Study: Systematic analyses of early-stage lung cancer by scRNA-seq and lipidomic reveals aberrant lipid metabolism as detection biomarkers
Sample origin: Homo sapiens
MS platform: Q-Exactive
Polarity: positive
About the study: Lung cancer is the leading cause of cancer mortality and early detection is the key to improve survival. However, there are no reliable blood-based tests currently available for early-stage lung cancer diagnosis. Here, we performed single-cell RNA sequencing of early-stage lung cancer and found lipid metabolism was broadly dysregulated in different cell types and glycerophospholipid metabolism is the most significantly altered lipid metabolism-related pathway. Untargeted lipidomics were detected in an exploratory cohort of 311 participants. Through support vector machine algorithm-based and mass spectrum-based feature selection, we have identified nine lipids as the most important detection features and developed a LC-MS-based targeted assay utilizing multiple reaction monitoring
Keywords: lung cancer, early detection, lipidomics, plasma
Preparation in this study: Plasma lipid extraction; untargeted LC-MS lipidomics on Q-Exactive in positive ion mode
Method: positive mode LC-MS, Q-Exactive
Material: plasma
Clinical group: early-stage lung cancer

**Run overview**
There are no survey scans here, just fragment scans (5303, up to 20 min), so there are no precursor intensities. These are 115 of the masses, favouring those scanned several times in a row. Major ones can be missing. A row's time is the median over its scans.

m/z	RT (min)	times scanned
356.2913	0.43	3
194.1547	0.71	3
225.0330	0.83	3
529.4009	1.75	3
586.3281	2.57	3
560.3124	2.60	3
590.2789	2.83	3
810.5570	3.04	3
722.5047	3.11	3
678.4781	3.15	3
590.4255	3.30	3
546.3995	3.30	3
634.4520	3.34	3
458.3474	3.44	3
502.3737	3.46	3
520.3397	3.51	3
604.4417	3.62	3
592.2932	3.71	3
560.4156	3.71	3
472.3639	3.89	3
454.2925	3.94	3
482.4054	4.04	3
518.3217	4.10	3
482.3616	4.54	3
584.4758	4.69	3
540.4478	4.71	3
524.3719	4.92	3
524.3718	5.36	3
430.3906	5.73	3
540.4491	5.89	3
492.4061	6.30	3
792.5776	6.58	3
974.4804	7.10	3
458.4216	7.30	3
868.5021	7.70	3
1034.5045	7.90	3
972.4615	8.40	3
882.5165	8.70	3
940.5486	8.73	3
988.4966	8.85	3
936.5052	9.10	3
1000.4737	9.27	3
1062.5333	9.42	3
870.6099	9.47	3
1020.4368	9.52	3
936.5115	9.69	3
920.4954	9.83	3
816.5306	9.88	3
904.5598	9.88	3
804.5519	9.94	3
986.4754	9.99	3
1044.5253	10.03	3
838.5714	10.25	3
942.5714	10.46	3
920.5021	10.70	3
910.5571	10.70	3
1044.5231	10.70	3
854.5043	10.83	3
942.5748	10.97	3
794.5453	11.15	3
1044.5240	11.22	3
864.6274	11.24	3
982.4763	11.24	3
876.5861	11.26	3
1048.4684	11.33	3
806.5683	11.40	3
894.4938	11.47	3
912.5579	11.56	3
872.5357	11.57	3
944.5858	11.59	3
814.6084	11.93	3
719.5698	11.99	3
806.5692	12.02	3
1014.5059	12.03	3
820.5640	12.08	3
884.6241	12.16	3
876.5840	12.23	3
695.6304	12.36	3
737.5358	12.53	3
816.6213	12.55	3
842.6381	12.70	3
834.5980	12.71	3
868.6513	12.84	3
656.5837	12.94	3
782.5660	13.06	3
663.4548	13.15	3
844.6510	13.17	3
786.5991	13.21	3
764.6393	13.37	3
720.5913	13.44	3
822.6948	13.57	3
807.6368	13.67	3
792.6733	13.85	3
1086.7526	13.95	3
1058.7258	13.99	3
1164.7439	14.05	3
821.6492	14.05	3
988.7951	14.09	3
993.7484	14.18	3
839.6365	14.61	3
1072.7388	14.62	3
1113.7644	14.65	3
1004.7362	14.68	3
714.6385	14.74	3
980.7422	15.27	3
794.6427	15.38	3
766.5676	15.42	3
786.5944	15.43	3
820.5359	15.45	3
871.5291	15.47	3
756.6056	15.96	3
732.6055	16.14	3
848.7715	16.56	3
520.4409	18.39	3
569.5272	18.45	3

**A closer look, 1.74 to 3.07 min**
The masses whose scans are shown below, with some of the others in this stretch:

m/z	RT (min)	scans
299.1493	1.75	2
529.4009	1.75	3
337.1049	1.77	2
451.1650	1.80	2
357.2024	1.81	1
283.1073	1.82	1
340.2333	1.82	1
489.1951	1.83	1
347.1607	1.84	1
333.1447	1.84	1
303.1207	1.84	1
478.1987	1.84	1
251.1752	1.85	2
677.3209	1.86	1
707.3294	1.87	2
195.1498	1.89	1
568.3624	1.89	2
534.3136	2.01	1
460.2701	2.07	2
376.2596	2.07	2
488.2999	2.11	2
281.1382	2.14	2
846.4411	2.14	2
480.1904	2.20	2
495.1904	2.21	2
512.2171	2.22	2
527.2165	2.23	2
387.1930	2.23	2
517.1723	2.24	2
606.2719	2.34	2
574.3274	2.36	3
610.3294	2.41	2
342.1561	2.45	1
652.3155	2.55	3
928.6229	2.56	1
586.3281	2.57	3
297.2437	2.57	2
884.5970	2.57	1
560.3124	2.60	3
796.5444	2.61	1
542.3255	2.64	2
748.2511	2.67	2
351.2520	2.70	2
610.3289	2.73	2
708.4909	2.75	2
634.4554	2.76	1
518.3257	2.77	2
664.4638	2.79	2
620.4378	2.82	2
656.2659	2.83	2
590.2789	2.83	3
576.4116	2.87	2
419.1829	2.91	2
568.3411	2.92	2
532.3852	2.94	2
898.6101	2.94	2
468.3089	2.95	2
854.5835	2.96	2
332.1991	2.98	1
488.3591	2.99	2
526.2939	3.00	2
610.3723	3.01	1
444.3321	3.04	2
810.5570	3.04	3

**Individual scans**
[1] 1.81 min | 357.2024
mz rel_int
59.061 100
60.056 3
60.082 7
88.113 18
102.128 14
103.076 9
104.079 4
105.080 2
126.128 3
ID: Candidate ion formulas, none certain: C17H29N2O6+, score 0.44. By mass alone: 102.128 C6H16N+, 88.113 C5H14N+, 60.082 C3H10N+, 59.061 C2H7N2+.

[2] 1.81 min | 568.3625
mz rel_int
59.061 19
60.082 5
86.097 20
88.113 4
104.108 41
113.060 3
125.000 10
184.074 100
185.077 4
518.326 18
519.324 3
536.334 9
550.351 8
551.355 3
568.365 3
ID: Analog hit: LPC 18:1 | [M]+ | delta +46.0055 | +CH2O2. That gives C27H55NO9P+. The link is tentative.
Fragment ions: 60.082 = C3H10N+; 86.097 = C5H12N+; 104.108 = C5H14NO+; 113.060 = C6H9O2+; 125.000 = C2H6O4P+; 550.351 = C27H53NO8P+ loss of H2O; 568.365 = C27H55NO9P+ (precursor)

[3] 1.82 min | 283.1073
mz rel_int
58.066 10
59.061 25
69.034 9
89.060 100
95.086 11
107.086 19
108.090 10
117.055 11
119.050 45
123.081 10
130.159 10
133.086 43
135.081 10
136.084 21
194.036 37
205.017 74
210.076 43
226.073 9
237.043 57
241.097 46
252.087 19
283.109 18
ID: Tentative composition C16H15N2O3+. The call may need more than this one scan.
Fragment ions: 58.066 = C3H8N+; 59.061 = C2H7N2+; 69.034 = C4H5O+; 107.086 = C8H11+; 117.055 = C5H9O3+; 119.050 = C8H7O+; 123.081 = C8H11O+; 135.081 = C9H11O+; 241.097 = C14H13N2O2+ loss of C2H2O; 283.109 = C16H15N2O3+ (precursor)

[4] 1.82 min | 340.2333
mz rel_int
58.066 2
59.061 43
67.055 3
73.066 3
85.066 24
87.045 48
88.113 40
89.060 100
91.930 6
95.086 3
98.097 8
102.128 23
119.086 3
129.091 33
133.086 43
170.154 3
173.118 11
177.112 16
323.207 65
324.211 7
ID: Losses from the precursor: NH3 to 323.207. By mass alone: 102.128 C6H16N+, 98.097 C6H12N+, 89.060 C4H9O2+, 88.113 C5H14N+, 87.045 C4H7O2+, 59.061 C2H7N2+. Possible markers: 89.060 (polyethylene glycol unit).

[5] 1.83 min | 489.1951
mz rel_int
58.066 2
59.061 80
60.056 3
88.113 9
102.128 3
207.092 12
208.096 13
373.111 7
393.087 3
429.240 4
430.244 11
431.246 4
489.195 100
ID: Composition C20H34NaO12+; not identified further. Another ion of the same compound would help confirm this.

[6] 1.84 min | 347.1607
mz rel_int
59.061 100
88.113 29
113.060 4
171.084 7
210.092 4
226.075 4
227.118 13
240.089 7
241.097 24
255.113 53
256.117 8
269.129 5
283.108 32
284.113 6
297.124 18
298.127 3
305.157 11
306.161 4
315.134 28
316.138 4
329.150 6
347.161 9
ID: Likely formula C18H22N2O5 ([M+H]+, ion C18H23N2O5+). This scan alone may not settle the call.
Fragment ions: 59.061 = C2H7N2+; 88.113 = C5H14N+; 113.060 = C6H9O2+; 210.092 = C14H12NO+; 227.118 = C14H15N2O+; 240.089 = C11H14NO5+; 241.097 = C14H13N2O2+; 255.113 = C15H15N2O2+ loss of C3H8O3; 269.129 = C16H17N2O2+ loss of C2H6O3; 283.108 = C16H15N2O3+; 297.124 = C17H17N2O3+; 315.134 = C17H19N2O4+ loss of CH4O; 329.150 = C18H21N2O4+ loss of H2O; 347.161 = C18H23N2O5+ (precursor)

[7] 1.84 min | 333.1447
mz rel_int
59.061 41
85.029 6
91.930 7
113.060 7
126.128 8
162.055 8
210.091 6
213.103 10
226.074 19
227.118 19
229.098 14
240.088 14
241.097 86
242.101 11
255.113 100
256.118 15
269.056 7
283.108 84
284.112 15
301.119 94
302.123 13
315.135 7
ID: Likely formula C17H20N2O5 ([M+H]+, ion C17H21N2O5+).
Fragment ions: 59.061 = C2H7N2+; 85.029 = C4H5O2+; 113.060 = C6H9O2+; 126.128 = C8H16N+; 162.055 = C9H8NO2+; 210.091 = C14H12NO+; 213.103 = C13H13N2O+; 226.074 = C10H12NO5+; 227.118 = C14H15N2O+; 229.098 = C13H13N2O2+; 240.088 = C11H14NO5+ loss of C6H7N; 241.097 = C14H13N2O2+ loss of C3H8O3; 255.113 = C15H15N2O2+ loss of C2H6O3; 283.108 = C16H15N2O3+; 301.119 = C16H17N2O4+ loss of CH4O; 315.135 = C17H19N2O4+ loss of H2O

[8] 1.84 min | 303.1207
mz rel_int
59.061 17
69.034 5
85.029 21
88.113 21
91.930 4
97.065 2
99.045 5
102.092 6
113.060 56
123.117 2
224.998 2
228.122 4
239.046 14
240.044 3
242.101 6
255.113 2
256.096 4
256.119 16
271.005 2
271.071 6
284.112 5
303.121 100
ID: Tentative composition C15H20NaO5+. Another ion of the same compound would help confirm this.

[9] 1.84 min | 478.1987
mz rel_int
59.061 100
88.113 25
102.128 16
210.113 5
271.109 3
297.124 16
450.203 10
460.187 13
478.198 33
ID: Tentative composition C26H28N3O6+. This scan alone may not settle the call.
Fragment ions: 59.061 = C2H7N2+; 88.113 = C5H14N+; 102.128 = C6H16N+; 210.113 = C11H16NO3+; 297.124 = C17H17N2O3+; 450.203 = C25H28N3O5+ loss of CO; 460.187 = C26H26N3O5+ loss of H2O; 478.198 = C26H28N3O6+ (precursor)

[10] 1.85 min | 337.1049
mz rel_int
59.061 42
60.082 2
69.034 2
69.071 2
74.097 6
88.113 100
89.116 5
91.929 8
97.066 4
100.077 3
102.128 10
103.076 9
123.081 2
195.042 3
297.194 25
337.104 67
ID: Tentative composition C15H22KO6+. Another ion of the same compound would help confirm this. Much of the strong signal is not assigned to this ion.

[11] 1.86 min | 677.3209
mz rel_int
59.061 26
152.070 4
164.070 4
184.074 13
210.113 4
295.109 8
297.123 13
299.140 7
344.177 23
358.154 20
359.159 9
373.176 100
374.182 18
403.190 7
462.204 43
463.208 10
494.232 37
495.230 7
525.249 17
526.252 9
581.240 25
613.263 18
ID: Tentative composition C36H45N4O9+.
Fragment ions: 59.061 = C2H7N2+; 295.109 = C17H15N2O3+; 299.140 = C17H19N2O3+; 344.177 = C22H22N3O+; 462.204 = C26H28N3O5+; 526.252 = C35H32N3O2+

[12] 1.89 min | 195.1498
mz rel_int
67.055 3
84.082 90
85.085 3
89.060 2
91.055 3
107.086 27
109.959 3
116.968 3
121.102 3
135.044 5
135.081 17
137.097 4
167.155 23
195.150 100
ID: Composition C11H19N2O+; not identified further.
Fragment ions: 84.082 = C5H10N+; 107.086 = C8H11+ loss of C3H8N2O; 135.081 = C9H11O+ loss of C2H8N2; 137.097 = C9H13O+ loss of C2H6N2; 167.155 = C10H19N2+ loss of CO; 195.150 = C11H19N2O+ (precursor)

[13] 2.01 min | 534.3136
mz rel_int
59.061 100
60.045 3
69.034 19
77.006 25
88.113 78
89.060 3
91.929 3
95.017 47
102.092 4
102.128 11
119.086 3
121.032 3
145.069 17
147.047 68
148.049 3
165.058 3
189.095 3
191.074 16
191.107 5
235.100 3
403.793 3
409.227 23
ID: By mass alone: 102.128 C6H16N+, 88.113 C5H14N+, 59.061 C2H7N2+.

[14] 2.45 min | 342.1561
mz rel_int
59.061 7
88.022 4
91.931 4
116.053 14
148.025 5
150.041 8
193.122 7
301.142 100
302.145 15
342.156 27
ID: Candidate ion formulas, none certain: C17H20N5O3+, score 0.23. By mass alone: 59.061 C2H7N2+.

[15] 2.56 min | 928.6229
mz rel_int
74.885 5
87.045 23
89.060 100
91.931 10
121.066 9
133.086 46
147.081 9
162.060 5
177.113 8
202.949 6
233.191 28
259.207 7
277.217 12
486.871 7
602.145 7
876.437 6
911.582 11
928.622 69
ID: Likely formula C46H86O17 ([M+NH4]+, ion C46H90NO17+).
Candidates for C46H86O17 [M+NH4]+, with the chance of each: 0.32 CC(C)(C)CC(C)(C)c1ccc(OCCOCCOCCOCCOCCOCCOCCOCCOCCOCCOCCOCCOCCOCCOCCOCCO)cc1; 0.14 CCCCCCCCc1ccc(OCCOCCOCCOCCOCCOCCOCCOCCOCCOCCOCCOCCOCCOCCOCCOCCO)cc1; 0.54 something else
Fragment ions: 87.045 = C4H7O2+; 89.060 = C4H9O2+; 121.066 = C8H9O+; 133.086 = C6H13O3+; 147.081 = C10H11O+; 177.113 = C8H17O4+; 233.191 = C16H25O+; 259.207 = C18H27O+; 277.217 = C18H29O2+; 928.622 = C46H90NO17+ (precursor)

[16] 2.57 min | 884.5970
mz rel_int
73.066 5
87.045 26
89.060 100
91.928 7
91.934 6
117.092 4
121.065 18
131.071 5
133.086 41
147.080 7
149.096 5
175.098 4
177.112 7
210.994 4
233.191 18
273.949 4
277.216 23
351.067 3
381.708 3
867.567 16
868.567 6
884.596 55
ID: Tentatively CC(C)(C)CC(C)(C)c1ccc(OCCOCCOCCOCCOCCOCCOCCOCCOCCOCCOCCOCCOCCOCCOCCO)cc1 (C44H82O16, [M+NH4]+).
Candidates for C44H82O16 [M+NH4]+, with the chance of each: 0.54 CC(C)(C)CC(C)(C)c1ccc(OCCOCCOCCOCCOCCOCCOCCOCCOCCOCCOCCOCCOCCOCCOCCO)cc1; 0.46 something else
Fragment ions: 73.066 = C4H9O+; 87.045 = C4H7O2+; 89.060 = C4H9O2+; 121.065 = C8H9O+; 131.071 = C6H11O3+; 133.086 = C6H13O3+; 147.080 = C10H11O+; 149.096 = C10H13O+; 175.098 = C8H15O4+; 177.112 = C8H17O4+; 233.191 = C16H25O+; 277.216 = C18H29O2+; 867.567 = C44H83O16+ loss of NH3; 868.567 = C43H82NO16+ loss of CH4; 884.596 = C44H86NO16+ (precursor)

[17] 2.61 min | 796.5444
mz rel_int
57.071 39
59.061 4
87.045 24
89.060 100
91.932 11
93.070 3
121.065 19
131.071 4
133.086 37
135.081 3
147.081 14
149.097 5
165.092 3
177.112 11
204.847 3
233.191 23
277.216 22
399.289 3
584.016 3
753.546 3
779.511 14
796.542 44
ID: Likely formula C40H74O14 ([M+NH4]+, ion C40H78NO14+). Likely class: Benzene and substituted derivatives.
Candidates for C40H74O14 [M+NH4]+, with the chance of each: 0.48 Triton X-100.13, CC(C)(C)CC(C)(C)c1ccc(OCCOCCOCCOCCOCCOCCOCCOCCOCCOCCOCCOCCOCCO)cc1; 0.15 CCCCCCCCc1ccc(OCCOCCOCCOCCOCCOCCOCCOCCOCCOCCOCCOCCOCCO)cc1; 0.37 something else
Fragment ions: 57.071 = C4H9+; 87.045 = C4H7O2+; 89.060 = C4H9O2+; 121.065 = C8H9O+; 133.086 = C6H13O3+; 147.081 = C10H11O+; 149.097 = C10H13O+; 177.112 = C8H17O4+; 233.191 = C16H25O+; 277.216 = C18H29O2+; 796.542 = C40H78NO14+ (precursor)

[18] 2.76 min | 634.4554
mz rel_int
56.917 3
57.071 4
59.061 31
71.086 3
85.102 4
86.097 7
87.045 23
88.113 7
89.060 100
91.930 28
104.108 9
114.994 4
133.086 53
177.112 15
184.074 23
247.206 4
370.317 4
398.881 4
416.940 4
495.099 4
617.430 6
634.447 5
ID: [M+NH4]+ of C33H60O10; probably Nonoxynol-9, CCCCCCCCCc1ccc(OCCOCCOCCOCCOCCOCCOCCOCCOCCO)cc1 or a near isomer. This scan alone may not settle the call.
Candidates for C33H60O10 [M+NH4]+, with the chance of each: 0.36 Nonoxynol-9, CCCCCCCCCc1ccc(OCCOCCOCCOCCOCCOCCOCCOCCOCCO)cc1; 0.08 CCC(C)CC(C)(CC)c1ccc(OCCOCCOCCOCCOCCOCCOCCOCCOCCO)cc1; 0.08 CCC(C)CCC(CC)c1ccc(OCCOCCOCCOCCOCCOCCOCCOCCOCCO)cc1; 0.06 CCCCCCC(C)(C)c1ccc(OCCOCCOCCOCCOCCOCCOCCOCCOCCO)cc1; 0.03 CCCCCC(C)(CC)c1ccc(OCCOCCOCCOCCOCCOCCOCCOCCOCCO)cc1; 0.39 something else
Fragment ions: 57.071 = C4H9+; 85.102 = C6H13+; 87.045 = C4H7O2+; 89.060 = C4H9O2+; 133.086 = C6H13O3+; 177.112 = C8H17O4+; 247.206 = C17H27O+; 617.430 = C33H61O10+ loss of NH3

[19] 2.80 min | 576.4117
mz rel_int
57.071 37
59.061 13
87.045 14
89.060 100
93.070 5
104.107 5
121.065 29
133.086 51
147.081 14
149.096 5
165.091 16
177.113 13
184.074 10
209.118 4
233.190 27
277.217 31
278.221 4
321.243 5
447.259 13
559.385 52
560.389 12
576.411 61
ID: Composition C30H58NO9+; not identified further.
Fragment ions: 57.071 = C4H9+; 87.045 = C4H7O2+; 89.060 = C4H9O2+; 93.070 = C7H9+; 121.065 = C8H9O+; 133.086 = C6H13O3+; 147.081 = C10H11O+; 149.096 = C10H13O+; 165.091 = C10H13O2+; 177.113 = C8H17O4+; 209.118 = C12H17O3+; 233.190 = C16H25O+; 277.217 = C18H29O2+; 447.259 = C22H39O9+; 559.385 = C30H55O9+ loss of NH3; 576.411 = C30H58NO9+ (precursor)

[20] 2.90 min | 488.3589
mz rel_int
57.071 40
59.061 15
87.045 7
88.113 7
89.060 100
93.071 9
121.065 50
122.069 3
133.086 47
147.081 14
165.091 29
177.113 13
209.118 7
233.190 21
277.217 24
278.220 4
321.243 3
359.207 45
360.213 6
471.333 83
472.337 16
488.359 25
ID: [M+NH4]+ of C26H46O7, probably CC(C)(C)CC(C)(C)c1ccc(OCCOCCOCCOCCOCCOCCO)cc1. Likely class: Benzene and substituted derivatives.
Candidates for C26H46O7 [M+NH4]+, with the chance of each: 0.78 CC(C)(C)CC(C)(C)c1ccc(OCCOCCOCCOCCOCCOCCO)cc1; 0.22 something else
Fragment ions: 57.071 = C4H9+ (piece *C(C)(C)C); 87.045 = C4H7O2+; 93.071 = C7H9+; 121.065 = C8H9O+; 147.081 = C10H11O+; 165.091 = C10H13O2+; 209.118 = C12H17O3+; 233.190 = C16H25O+ (piece *CCOc1ccc(C(C)(C)CC(C)(C)C)cc1); 359.207 = C18H31O7+ (piece *c1ccc(OCCOCCOCCOCCOCCOCCO)cc1); 471.333 = C26H47O7+ loss of NH3; 488.359 = C26H50NO7+ (precursor)

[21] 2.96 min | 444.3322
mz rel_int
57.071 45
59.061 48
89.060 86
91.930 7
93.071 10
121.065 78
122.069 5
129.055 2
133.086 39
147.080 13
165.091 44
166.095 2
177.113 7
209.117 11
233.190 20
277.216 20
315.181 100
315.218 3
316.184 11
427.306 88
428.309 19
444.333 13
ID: [M+NH4]+ of C24H42O6, probably CC(C)(C)CC(C)(C)c1ccc(OCCOCCOCCOCCOCCO)cc1. Likely class: Benzene and substituted derivatives.
Candidates for C24H42O6 [M+NH4]+, with the chance of each: 0.76 CC(C)(C)CC(C)(C)c1ccc(OCCOCCOCCOCCOCCO)cc1; 0.24 something else
Fragment ions: 57.071 = C4H9+ (piece *C(C)(C)C); 93.071 = C7H9+; 121.065 = C8H9O+; 147.080 = C10H11O+; 165.091 = C10H13O2+; 209.117 = C12H17O3+; 233.190 = C16H25O+ (piece *CCOc1ccc(C(C)(C)CC(C)(C)C)cc1); 315.181 = C16H27O6+ (piece *c1ccc(OCCOCCOCCOCCOCCO)cc1); 427.306 = C24H43O6+ loss of NH3; 444.333 = C24H46NO6+ (precursor)

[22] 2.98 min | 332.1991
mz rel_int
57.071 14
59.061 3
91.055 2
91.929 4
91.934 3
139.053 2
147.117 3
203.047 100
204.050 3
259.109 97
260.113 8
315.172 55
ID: Likely formula C16H27O4P ([M+NH4]+, ion C16H31NO4P+).
Candidates for C16H27O4P [M+NH4]+, with the chance of each: 0.06 COP(=O)(OC)Oc1ccc(C(C)(C)C)cc1C(C)(C)C (in silico); 0.05 COP(=O)(OC)Oc1cc(C(C)(C)C)cc(C(C)(C)C)c1 (in silico); 0.03 COP(=O)(OC)c1cc(C(C)(C)C)c(O)c(C(C)(C)C)c1 (in silico); 0.86 something else
Fragment ions: 57.071 = C4H9+; 203.047 = C8H12O4P+; 259.109 = C12H20O4P+ loss of C4H11N; 315.172 = C16H28O4P+ loss of NH3

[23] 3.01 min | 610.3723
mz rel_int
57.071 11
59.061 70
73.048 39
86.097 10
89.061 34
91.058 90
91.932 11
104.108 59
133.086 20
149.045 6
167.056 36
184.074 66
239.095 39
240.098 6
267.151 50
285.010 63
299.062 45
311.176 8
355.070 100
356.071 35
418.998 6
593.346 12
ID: Losses from the precursor: NH3 to 593.346. By mass alone: 104.108 C5H14NO+, 89.061 C4H9O2+, 86.097 C5H12N+, 59.061 C2H7N2+, 57.071 C4H9+. Possible markers: 104.108 (choline), 89.061 (polyethylene glycol unit).

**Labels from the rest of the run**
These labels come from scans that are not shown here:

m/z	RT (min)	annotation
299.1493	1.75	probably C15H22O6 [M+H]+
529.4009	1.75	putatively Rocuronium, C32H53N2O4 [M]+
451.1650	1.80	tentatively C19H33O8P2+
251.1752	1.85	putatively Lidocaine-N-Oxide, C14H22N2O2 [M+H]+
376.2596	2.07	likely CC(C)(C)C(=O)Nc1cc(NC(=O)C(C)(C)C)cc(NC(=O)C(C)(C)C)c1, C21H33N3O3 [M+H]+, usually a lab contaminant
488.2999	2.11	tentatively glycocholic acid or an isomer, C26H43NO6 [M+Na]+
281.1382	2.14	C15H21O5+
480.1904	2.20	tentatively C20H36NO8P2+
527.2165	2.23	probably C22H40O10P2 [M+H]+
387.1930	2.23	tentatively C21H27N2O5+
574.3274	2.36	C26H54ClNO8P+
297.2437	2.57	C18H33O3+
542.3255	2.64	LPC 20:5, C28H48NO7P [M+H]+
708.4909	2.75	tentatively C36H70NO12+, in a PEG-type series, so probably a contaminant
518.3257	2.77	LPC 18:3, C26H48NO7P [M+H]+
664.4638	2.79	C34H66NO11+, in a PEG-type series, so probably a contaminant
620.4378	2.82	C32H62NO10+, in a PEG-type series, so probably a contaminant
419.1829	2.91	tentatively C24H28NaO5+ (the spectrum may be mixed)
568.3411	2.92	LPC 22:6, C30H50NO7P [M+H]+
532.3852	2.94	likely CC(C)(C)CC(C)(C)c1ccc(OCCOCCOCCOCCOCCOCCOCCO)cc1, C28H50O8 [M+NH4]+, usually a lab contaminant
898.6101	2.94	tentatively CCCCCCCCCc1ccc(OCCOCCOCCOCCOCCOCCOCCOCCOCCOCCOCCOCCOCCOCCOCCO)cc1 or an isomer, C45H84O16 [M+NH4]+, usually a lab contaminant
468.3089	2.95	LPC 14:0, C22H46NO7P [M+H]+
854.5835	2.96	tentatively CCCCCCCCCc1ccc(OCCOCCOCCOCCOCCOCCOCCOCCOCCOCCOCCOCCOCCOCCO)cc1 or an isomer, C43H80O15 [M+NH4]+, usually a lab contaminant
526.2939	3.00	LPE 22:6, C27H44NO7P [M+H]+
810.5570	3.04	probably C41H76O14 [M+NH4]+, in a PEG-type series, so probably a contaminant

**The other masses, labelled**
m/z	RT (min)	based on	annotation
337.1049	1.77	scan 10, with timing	probably [M+K]+ of the molecule that gives 299.1493 (C15H22O6)
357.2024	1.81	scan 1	unassigned
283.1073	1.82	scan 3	tentatively C16H15N2O3+
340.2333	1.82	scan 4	unassigned
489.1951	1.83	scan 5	probably C20H34NaO12+
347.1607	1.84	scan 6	probably C18H22N2O5 [M+H]+
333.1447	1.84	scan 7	probably C17H20N2O5 [M+H]+
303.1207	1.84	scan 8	tentatively C15H20NaO5+
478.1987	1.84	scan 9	tentatively C26H28N3O6+
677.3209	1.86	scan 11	tentatively C36H45N4O9+
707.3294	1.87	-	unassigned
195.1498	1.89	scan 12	C11H19N2O+
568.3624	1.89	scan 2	C27H55NO9P+
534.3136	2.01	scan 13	unassigned
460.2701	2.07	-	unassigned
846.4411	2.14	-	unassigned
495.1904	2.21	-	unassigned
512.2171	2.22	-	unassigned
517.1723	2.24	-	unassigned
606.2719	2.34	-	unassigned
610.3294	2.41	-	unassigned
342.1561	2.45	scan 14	unassigned
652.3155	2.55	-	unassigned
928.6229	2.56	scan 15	probably C46H86O17 [M+NH4]+
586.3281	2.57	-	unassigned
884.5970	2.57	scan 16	tentatively CC(C)(C)CC(C)(C)c1ccc(OCCOCCOCCOCCOCCOCCOCCOCCOCCOCCOCCOCCOCCOCCOCCO)cc1, C44H82O16 [M+NH4]+, usually a lab contaminant
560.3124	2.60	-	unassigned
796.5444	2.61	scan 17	probably C40H74O14 [M+NH4]+
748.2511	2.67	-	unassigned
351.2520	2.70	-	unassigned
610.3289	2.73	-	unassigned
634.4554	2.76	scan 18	likely Nonoxynol-9 or an isomer, C33H60O10 [M+NH4]+, usually a lab contaminant
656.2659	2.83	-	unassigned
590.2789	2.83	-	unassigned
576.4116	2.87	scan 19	C30H58NO9+, in a PEG-type series, so probably a contaminant
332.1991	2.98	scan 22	probably C16H27O4P [M+NH4]+
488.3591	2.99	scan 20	likely CC(C)(C)CC(C)(C)c1ccc(OCCOCCOCCOCCOCCOCCO)cc1, C26H46O7 [M+NH4]+, usually a lab contaminant
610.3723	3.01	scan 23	unassigned
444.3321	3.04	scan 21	likely CC(C)(C)CC(C)(C)c1ccc(OCCOCCOCCOCCOCCO)cc1, C24H42O6 [M+NH4]+, usually a lab contaminant

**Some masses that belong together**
- At 1.75 min, 2 masses probably come from one molecule, C15H22O6: 299.1493 [M+H]+ and 337.1049 [M+K]+.